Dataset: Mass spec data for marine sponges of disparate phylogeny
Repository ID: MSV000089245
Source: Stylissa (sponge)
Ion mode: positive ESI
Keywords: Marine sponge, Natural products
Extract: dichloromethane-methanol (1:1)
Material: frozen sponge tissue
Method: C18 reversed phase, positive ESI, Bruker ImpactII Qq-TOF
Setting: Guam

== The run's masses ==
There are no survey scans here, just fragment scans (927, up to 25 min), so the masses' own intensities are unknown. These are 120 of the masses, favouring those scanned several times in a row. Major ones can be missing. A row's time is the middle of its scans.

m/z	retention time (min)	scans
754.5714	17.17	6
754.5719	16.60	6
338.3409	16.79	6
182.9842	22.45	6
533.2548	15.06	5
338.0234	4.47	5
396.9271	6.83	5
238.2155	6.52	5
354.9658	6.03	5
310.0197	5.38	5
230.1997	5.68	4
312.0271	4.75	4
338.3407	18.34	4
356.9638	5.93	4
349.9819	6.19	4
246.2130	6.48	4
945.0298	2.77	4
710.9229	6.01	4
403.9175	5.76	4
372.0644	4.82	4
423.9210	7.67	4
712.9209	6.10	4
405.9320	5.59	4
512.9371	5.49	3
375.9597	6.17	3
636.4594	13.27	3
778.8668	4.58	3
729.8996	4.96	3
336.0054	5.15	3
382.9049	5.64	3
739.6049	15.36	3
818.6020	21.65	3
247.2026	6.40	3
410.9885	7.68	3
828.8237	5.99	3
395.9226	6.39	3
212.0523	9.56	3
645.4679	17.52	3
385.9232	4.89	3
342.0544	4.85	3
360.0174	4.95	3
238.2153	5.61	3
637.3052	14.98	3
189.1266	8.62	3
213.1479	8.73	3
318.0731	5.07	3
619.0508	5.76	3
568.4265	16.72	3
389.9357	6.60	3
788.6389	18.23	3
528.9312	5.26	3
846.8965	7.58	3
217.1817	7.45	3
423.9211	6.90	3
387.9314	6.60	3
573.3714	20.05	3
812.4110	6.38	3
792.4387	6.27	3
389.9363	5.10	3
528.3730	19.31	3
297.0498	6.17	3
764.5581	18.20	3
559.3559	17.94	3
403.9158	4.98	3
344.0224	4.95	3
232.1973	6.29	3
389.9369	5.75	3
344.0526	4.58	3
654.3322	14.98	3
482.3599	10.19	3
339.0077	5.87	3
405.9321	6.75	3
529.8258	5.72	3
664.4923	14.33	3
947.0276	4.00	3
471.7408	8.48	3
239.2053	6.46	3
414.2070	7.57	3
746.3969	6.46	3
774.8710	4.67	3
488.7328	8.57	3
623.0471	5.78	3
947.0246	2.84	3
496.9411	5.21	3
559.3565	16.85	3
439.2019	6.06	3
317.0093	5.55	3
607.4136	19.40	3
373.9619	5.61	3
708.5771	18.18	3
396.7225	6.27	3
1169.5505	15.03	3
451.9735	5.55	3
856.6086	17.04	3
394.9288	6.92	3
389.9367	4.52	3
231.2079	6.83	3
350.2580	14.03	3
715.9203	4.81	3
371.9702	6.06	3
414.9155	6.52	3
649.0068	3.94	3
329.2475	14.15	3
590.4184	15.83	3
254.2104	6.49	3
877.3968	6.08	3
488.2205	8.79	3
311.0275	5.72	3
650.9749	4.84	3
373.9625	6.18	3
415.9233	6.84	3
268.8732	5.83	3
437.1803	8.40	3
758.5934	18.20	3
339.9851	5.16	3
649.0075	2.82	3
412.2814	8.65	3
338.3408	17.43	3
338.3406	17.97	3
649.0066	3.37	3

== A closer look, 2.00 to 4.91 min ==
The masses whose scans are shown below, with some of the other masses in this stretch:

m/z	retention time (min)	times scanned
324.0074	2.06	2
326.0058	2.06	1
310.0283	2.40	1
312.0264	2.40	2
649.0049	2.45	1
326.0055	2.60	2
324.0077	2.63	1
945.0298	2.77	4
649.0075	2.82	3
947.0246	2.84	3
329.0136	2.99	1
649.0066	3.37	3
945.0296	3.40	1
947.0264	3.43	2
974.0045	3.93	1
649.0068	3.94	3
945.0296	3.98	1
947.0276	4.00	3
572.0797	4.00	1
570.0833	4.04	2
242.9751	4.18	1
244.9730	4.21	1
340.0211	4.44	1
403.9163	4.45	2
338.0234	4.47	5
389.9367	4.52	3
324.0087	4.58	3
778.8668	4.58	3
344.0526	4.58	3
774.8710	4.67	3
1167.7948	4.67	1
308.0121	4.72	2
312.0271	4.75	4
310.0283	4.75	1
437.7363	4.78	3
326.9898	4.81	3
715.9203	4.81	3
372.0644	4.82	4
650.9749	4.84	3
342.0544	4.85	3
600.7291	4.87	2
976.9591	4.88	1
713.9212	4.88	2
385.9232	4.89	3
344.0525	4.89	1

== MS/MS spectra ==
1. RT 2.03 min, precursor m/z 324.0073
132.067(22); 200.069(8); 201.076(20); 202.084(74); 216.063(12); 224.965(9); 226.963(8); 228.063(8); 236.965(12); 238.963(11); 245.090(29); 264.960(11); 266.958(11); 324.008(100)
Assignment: Ion C11H11BrN5O2+, likely [M+H]+ of C11H10BrN5O2; structure open. Confidence 0.99. Class: Pyrroloazepines.
Fragment ions:
  132.067: C8H8N2+•
  200.069: C10H8N4O+•
  201.076: C10H9N4O+
  202.084: C10H10N4O+•
  216.063: C10H8N4O2+•
  224.965: C8H6BrN2O+
  228.063: C11H8N4O2+•
  236.965: C9H6BrN2O+
  245.090: C11H11N5O2+•
  264.960: C10H6BrN2O2+
  324.008: C11H11BrN5O2+ precursor
Possible structures for C11H10BrN5O2 [M+H]+ (probability):
  Nc1nc(O)c(C2=CCNC(=O)c3[nH]c(Br)cc32)[nH]1 (7%)
  Nc1nc(O)c(C2=CCNC(=O)c3[nH]cc(Br)c32)[nH]1 (7%)
  other (86%)

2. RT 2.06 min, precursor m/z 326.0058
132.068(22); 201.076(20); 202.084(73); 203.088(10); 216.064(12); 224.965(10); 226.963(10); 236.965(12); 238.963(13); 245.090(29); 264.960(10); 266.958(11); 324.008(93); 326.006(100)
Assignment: Best ion formula, uncertain: C11H11BrN5O2+. What was isolated is the M+2 isotope of that ion. Confidence 0.59.

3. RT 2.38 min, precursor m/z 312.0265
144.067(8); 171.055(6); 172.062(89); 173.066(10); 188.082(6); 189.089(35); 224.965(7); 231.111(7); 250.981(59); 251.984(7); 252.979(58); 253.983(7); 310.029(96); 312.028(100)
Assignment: Ion C11H13BrN5O+, likely [M+H]+ of C11H12BrN5O; structure open. What was isolated is the M+2 isotope of that ion. Confidence 0.71.

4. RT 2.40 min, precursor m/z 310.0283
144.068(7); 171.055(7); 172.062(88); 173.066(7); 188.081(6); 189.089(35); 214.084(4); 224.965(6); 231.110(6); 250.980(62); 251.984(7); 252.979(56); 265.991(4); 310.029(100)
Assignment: Ion C11H13BrN5O+, likely [M+H]+ of C11H12BrN5O; structure open. Confidence 0.98. Class: Carboxylic acids and derivatives.
Fragment ions:
  171.055: C10H7N2O+
  172.062: C8H6N5+
  188.081: C10H10N3O+
  189.089: C10H11N3O+•
  224.965: C8H6BrN2O+
  250.980: C10H8BrN2O+
  265.991: C10H9BrN3O+
  310.029: C11H13BrN5O+ precursor
Possible structures for C11H12BrN5O [M+H]+ (probability):
  Monobromoisophakellin, NC1=NC23CCCN2C(=O)c2[nH]cc(Br)c2C3N1 (18%)
  monobromophakellin, NC1=NC23CCCN2C(=O)c2cc(Br)cn2C3N1 (9%)
  NC1=NC2n3c(Br)ccc3C(=O)N3CCCC23N1 (7%)
  NC1=NC2c3cc(Br)[nH]c3C(=O)N3CCCC23N1 (in silico) (3%)
  other (63%)

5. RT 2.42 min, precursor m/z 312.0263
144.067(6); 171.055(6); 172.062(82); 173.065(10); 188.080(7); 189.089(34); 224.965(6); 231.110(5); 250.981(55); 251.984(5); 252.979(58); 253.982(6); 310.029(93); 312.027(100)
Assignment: Best ion formula, uncertain: C11H13BrN5O+. What was isolated is the M+2 isotope of that ion. Confidence 0.72.

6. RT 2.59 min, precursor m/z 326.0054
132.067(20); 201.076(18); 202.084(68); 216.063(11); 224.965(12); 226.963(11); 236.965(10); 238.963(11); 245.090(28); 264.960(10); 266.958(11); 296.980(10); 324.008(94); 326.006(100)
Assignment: Best ion formula, uncertain: C11H11BrN5O2+. What was isolated is the M+2 isotope of that ion. Confidence 0.52.

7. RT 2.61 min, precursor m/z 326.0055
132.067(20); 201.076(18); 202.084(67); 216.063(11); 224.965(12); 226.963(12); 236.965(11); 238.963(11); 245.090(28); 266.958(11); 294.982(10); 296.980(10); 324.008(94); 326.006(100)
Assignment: Best ion formula, uncertain: C11H11BrN5O2+. What was isolated is the M+2 isotope of that ion. Confidence 0.54.

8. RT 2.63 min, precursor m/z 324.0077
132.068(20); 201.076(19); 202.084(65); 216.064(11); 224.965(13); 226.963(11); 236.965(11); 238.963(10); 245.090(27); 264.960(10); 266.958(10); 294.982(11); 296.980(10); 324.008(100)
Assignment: Ion C11H11BrN5O2+, likely [M+H]+ of C11H10BrN5O2; structure open. Confidence 0.99. Class: Pyrroloazepines.
Fragment ions:
  132.068: C8H8N2+•
  201.076: C10H9N4O+
  202.084: C10H10N4O+•
  216.064: C10H8N4O2+•
  224.965: C8H6BrN2O+
  236.965: C9H6BrN2O+
  245.090: C11H11N5O2+•
  264.960: C10H6BrN2O2+
  294.982: C10H8BrN4O2+
  324.008: C11H11BrN5O2+ precursor
Possible structures for C11H10BrN5O2 [M+H]+ (probability):
  Nc1nc(O)c(C2=CCNC(=O)c3[nH]c(Br)cc32)[nH]1 (7%)
  Nc1nc(O)c(C2=CCNC(=O)c3[nH]cc(Br)c32)[nH]1 (7%)
  other (86%)

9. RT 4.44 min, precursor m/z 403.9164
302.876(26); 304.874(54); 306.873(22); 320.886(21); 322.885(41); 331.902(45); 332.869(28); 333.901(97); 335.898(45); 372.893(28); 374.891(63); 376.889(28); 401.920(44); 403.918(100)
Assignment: Reads as inorganic or metal-containing ion. Confidence 0.80.

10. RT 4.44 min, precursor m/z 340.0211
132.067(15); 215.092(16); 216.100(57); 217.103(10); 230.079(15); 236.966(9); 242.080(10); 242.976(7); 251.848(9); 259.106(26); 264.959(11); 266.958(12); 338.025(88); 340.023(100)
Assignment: Best ion formula, uncertain: C12H13BrN5O2+. What was isolated is the M+2 isotope of that ion. Confidence 0.63.

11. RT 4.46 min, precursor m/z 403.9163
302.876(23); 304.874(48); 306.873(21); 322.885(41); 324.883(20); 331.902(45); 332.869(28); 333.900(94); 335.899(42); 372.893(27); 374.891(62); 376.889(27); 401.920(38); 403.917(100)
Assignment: Reads as inorganic or metal-containing ion. Confidence 0.80.

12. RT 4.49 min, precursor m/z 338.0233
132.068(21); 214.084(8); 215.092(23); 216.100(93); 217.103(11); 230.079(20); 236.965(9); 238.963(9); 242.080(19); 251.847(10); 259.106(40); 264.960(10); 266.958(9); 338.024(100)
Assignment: Ion C12H13BrN5O2+, likely [M+H]+ of C12H12BrN5O2; structure open. Confidence 0.96.
Fragment ions:
  132.068: C8H8N2+•
  215.092: C11H11N4O+
  216.100: C11H12N4O+•
  230.079: C11H10N4O2+•
  236.965: C9H6BrN2O+
  242.080: C12H10N4O2+•
  259.106: C12H13N5O2+•
  264.960: C10H6BrN2O2+
  338.024: C12H13BrN5O2+ precursor
Possible structures for C12H12BrN5O2 [M+H]+ (probability):
  CN1C(=N)NC(=C2CCNC(=O)c3[nH]cc(Br)c32)C1=O (in silico) (7%)
  Cc1[nH]c2c(c1Br)C(=C1N=C(N)NC1=O)CCNC2=O (4%)
  other (89%)

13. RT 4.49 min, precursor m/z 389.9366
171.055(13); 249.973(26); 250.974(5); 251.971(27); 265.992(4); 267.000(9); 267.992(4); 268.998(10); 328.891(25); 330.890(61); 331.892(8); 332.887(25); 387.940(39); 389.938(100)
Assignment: Reads as inorganic or metal-containing ion. Confidence 0.80.

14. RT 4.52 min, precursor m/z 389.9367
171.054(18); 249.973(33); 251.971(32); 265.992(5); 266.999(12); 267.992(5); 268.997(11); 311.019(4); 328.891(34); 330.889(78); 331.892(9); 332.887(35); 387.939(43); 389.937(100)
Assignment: Reads as inorganic or metal-containing ion. Confidence 0.80.

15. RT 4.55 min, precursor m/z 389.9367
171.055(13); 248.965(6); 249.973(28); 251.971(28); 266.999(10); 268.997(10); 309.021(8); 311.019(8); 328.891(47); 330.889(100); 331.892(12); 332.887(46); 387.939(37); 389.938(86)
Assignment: Reads as inorganic or metal-containing ion. Confidence 0.80.

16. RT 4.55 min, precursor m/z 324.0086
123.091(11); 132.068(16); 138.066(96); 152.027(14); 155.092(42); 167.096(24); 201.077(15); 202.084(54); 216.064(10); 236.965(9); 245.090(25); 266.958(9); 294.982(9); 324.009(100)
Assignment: Ion C11H11BrN5O2+, likely [M+H]+ of C11H10BrN5O2; structure open. A better scan would help confirm this. Confidence 0.86.
Fragment ions:
  132.068: C8H8N2+•
  138.066: C6H8N3O+
  201.077: C10H9N4O+
  202.084: C10H10N4O+•
  216.064: C10H8N4O2+•
  236.965: C9H6BrN2O+
  245.090: C11H11N5O2+•
  294.982: C10H8BrN4O2+
  324.009: C11H11BrN5O2+ precursor

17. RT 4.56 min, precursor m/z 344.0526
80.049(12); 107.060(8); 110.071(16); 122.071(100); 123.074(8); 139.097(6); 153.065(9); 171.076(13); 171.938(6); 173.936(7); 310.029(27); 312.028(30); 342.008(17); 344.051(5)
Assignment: Precursor loses CH4O to 312.028. Low-mass fragments fit 107.060 C6H7N2+, 80.049 C5H6N+.

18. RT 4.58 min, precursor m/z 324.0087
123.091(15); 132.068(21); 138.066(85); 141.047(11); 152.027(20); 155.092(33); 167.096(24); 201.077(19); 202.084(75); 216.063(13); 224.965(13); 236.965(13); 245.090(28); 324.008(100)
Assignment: Ion C11H11BrN5O2+, likely [M+H]+ of C11H10BrN5O2; structure open. A better scan would help confirm this. Confidence 0.86.
Fragment ions:
  132.068: C8H8N2+•
  138.066: C6H8N3O+
  201.077: C10H9N4O+
  202.084: C10H10N4O+•
  216.063: C10H8N4O2+•
  224.965: C8H6BrN2O+
  236.965: C9H6BrN2O+
  245.090: C11H11N5O2+•
  324.008: C11H11BrN5O2+ precursor

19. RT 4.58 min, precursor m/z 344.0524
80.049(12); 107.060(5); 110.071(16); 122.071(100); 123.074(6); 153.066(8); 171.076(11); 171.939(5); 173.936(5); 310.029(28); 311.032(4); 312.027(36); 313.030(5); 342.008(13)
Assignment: Precursor loses CH4O to 312.027. Low-mass fragments fit 107.060 C6H7N2+, 80.049 C5H6N+.

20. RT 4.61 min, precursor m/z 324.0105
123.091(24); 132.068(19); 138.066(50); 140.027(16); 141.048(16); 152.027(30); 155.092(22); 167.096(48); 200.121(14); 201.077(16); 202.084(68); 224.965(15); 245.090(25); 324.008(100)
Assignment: Ion C11H11BrN5O2+, likely [M+H]+ of C11H10BrN5O2; structure open. A better scan would help confirm this. Confidence 0.84.
Fragment ions:
  132.068: C8H8N2+•
  138.066: C6H8N3O+
  201.077: C10H9N4O+
  202.084: C10H10N4O+•
  224.965: C8H6BrN2O+
  245.090: C11H11N5O2+•
  324.008: C11H11BrN5O2+ precursor

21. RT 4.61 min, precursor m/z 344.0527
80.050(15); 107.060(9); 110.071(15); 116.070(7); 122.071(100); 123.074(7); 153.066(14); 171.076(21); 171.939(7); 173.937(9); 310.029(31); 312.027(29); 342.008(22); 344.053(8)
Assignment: Precursor loses CH4O to 312.027. Low-mass fragments fit 116.070 C5H10NO2+, 107.060 C6H7N2+, 80.050 C5H6N+.

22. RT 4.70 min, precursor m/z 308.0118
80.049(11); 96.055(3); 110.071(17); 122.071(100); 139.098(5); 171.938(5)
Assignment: Ion C11H11BrN5O+, likely [M+H]+ of C11H10BrN5O; structure open. Confidence 0.72.
Fragment ions:
  80.049: C5H6N+
  110.071: C5H8N3+
  122.071: C6H8N3+
  171.938: C5H3BrNO+

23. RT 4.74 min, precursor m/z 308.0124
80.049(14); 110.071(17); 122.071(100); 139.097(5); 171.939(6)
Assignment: Ion C11H11BrN5O+, likely [M+H]+ of C11H10BrN5O; structure open. Confidence 0.72.
Fragment ions:
  80.049: C5H6N+
  110.071: C5H8N3+
  122.071: C6H8N3+
  171.939: C5H3BrNO+

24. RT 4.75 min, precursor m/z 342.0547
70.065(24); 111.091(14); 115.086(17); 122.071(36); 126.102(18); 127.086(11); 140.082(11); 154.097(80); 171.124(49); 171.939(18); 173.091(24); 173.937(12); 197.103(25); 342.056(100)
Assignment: Ion C12H17BrN5O2+, likely [M+H]+ of C12H16BrN5O2; structure open. A better scan would help confirm this. Confidence 0.73.
Fragment ions:
  70.065: C4H8N+
  111.091: C6H11N2+
  115.086: C5H11N2O+
  122.071: C6H8N3+
  126.102: C6H12N3+
  127.086: C6H11N2O+
  140.082: C6H10N3O+
  154.097: C7H12N3O+
  171.124: C7H15N4O+
  171.939: C5H3BrNO+
  197.103: C8H13N4O2+
  342.056: C12H17BrN5O2+ precursor
Possible structures for C12H16BrN5O2 [M+H]+ (probability):
  CN1C(=N)NC(=O)C1CCCNC(=O)c1cc(Br)c[nH]1 (in silico) (12%)
  other (88%)

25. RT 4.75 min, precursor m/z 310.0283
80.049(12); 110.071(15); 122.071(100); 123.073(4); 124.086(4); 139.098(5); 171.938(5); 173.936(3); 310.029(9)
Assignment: [M+H]+ of N-[3-(2-amino-1H-imidazol-5-yl)prop-2-enyl]-4-bromo-1H-pyrrole-2-carboxamide (C11H12BrN5O); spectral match. Nc1nc(C=CCNC(=O)c2cc(Br)c[nH]2)c[nH]1. Compound class: Organic acids and derivatives / Carboxylic acids and derivatives.
Fragment ions:
  80.049: C5H6N+
  110.071: C5H8N3+
  122.071: C6H8N3+
  139.098: C6H11N4+
  171.938: C5H3BrNO+
  310.029: C11H13BrN5O+ precursor

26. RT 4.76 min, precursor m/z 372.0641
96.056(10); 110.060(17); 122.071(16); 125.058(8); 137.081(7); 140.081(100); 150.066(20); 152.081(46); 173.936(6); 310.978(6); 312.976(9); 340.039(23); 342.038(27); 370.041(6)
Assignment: Ion C13H19BrN5O3+, likely [M+H]+ of C13H18BrN5O3; structure open. Confidence 0.90.
Fragment ions:
  96.056: C4H6N3+
  110.060: C6H8NO+
  122.071: C6H8N3+
  137.081: C6H9N4+
  140.081: C6H10N3O+
  150.066: C7H8N3O+
  152.081: C7H10N3O+
  340.039: C12H15BrN5O2+

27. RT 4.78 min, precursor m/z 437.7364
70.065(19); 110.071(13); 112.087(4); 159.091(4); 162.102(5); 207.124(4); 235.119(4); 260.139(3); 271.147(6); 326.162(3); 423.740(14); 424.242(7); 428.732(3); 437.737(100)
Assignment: Low-mass fragments fit 159.091 C10H11N2+, 70.065 C4H8N+.

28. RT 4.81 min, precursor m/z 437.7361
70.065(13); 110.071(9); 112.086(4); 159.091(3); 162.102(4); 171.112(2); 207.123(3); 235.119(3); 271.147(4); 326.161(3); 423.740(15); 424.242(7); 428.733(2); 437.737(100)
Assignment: Low-mass fragments fit 159.091 C10H11N2+, 70.065 C4H8N+.

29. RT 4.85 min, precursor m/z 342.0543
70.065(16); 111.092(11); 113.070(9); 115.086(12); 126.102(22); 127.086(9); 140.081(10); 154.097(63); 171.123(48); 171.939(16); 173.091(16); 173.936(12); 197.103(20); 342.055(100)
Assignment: Ion C12H17BrN5O2+, likely [M+H]+ of C12H16BrN5O2; structure open. Confidence 0.79.
Fragment ions:
  70.065: C4H8N+
  111.092: C6H11N2+
  113.070: C5H9N2O+
  115.086: C5H11N2O+
  126.102: C6H12N3+
  127.086: C6H11N2O+
  140.081: C6H10N3O+
  154.097: C7H12N3O+
  171.123: C7H15N4O+
  171.939: C5H3BrNO+
  197.103: C8H13N4O2+
  342.055: C12H17BrN5O2+ precursor
Possible structures for C12H16BrN5O2 [M+H]+ (probability):
  CN1C(=N)NC(=O)C1CCCNC(=O)c1cc(Br)c[nH]1 (in silico) (16%)
  other (84%)

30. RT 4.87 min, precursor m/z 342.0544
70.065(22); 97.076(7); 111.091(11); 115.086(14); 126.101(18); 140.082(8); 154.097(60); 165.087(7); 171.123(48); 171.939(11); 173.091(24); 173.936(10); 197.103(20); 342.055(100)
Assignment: Ion C12H17BrN5O2+, likely [M+H]+ of C12H16BrN5O2; structure open. Confidence 0.79.
Fragment ions:
  70.065: C4H8N+
  97.076: C5H9N2+
  111.091: C6H11N2+
  115.086: C5H11N2O+
  126.101: C6H12N3+
  140.082: C6H10N3O+
  154.097: C7H12N3O+
  171.123: C7H15N4O+
  171.939: C5H3BrNO+
  197.103: C8H13N4O2+
  342.055: C12H17BrN5O2+ precursor
Possible structures for C12H16BrN5O2 [M+H]+ (probability):
  CN1C(=N)NC(=O)C1CCCNC(=O)c1cc(Br)c[nH]1 (in silico) (16%)
  other (84%)

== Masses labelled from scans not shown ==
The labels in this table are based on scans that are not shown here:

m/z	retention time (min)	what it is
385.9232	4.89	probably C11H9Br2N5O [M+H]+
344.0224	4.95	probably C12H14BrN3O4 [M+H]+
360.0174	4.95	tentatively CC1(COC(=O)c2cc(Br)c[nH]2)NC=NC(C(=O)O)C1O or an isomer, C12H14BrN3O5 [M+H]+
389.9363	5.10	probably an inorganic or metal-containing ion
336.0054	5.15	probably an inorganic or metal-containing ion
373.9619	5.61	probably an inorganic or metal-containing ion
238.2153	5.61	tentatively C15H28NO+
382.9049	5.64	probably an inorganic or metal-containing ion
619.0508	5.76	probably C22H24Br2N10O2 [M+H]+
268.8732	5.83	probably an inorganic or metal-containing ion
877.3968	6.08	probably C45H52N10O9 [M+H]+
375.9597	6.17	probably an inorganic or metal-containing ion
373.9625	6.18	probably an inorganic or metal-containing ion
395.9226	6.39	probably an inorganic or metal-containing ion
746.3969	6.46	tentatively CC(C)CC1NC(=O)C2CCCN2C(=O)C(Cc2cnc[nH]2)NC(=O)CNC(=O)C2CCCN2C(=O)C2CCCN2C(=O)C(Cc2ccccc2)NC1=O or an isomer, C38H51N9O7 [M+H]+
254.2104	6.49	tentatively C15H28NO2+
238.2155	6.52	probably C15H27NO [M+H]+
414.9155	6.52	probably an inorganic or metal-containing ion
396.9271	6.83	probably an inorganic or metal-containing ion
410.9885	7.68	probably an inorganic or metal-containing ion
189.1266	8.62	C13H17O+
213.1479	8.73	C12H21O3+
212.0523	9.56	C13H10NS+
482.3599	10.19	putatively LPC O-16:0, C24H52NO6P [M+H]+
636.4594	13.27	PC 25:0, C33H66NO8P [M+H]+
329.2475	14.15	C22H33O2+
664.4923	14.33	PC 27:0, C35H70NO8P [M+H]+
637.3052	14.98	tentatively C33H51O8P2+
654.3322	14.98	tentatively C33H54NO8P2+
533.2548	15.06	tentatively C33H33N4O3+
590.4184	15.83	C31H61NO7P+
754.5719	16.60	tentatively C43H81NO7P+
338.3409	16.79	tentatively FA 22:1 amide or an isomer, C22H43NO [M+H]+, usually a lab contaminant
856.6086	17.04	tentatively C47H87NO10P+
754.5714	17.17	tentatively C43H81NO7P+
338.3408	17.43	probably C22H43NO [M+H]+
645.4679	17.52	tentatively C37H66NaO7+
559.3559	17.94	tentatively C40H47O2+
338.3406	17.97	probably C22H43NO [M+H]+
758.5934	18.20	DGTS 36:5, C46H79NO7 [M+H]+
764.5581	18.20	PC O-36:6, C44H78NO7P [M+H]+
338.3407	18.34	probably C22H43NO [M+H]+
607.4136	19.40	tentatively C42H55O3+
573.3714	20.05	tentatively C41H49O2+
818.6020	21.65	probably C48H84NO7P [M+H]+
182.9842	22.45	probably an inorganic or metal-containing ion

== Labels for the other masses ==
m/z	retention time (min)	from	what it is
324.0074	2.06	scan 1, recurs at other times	probably C11H10BrN5O2 [M+H]+ (perhaps background, or a peak's tail)
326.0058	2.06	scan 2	perhaps an isotope peak of C11H11BrN5O2+
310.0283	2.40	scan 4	probably C11H12BrN5O [M+H]+
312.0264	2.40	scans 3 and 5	perhaps an isotope peak of C11H13BrN5O+
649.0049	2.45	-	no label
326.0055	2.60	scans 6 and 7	perhaps an isotope peak of C11H11BrN5O2+
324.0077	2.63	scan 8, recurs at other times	probably C11H10BrN5O2 [M+H]+ (perhaps background, or a peak's tail)
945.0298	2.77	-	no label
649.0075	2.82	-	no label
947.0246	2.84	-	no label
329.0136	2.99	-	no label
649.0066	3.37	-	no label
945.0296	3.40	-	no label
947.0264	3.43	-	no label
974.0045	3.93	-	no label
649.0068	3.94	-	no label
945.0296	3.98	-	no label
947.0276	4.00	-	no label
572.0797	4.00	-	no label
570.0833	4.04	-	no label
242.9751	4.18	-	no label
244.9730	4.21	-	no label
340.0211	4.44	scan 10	perhaps an isotope peak of C12H13BrN5O2+
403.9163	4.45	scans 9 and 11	probably an inorganic or metal-containing ion
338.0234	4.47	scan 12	probably C12H12BrN5O2 [M+H]+
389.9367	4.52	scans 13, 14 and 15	probably an inorganic or metal-containing ion
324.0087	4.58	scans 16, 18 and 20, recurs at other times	probably C11H10BrN5O2 [M+H]+ (perhaps background, or a peak's tail)
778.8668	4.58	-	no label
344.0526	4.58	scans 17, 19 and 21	no label
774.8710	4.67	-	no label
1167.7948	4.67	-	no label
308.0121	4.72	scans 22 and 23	probably C11H10BrN5O [M+H]+
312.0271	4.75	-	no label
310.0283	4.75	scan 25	putatively N-[3-(2-amino-1H-imidazol-5-yl)prop-2-enyl]-4-bromo-1H-pyrrole-2-carboxamide, C11H12BrN5O [M+H]+
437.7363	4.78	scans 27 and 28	no label
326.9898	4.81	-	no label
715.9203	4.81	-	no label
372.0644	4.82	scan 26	probably C13H18BrN5O3 [M+H]+
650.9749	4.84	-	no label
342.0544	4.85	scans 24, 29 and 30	probably C12H16BrN5O2 [M+H]+
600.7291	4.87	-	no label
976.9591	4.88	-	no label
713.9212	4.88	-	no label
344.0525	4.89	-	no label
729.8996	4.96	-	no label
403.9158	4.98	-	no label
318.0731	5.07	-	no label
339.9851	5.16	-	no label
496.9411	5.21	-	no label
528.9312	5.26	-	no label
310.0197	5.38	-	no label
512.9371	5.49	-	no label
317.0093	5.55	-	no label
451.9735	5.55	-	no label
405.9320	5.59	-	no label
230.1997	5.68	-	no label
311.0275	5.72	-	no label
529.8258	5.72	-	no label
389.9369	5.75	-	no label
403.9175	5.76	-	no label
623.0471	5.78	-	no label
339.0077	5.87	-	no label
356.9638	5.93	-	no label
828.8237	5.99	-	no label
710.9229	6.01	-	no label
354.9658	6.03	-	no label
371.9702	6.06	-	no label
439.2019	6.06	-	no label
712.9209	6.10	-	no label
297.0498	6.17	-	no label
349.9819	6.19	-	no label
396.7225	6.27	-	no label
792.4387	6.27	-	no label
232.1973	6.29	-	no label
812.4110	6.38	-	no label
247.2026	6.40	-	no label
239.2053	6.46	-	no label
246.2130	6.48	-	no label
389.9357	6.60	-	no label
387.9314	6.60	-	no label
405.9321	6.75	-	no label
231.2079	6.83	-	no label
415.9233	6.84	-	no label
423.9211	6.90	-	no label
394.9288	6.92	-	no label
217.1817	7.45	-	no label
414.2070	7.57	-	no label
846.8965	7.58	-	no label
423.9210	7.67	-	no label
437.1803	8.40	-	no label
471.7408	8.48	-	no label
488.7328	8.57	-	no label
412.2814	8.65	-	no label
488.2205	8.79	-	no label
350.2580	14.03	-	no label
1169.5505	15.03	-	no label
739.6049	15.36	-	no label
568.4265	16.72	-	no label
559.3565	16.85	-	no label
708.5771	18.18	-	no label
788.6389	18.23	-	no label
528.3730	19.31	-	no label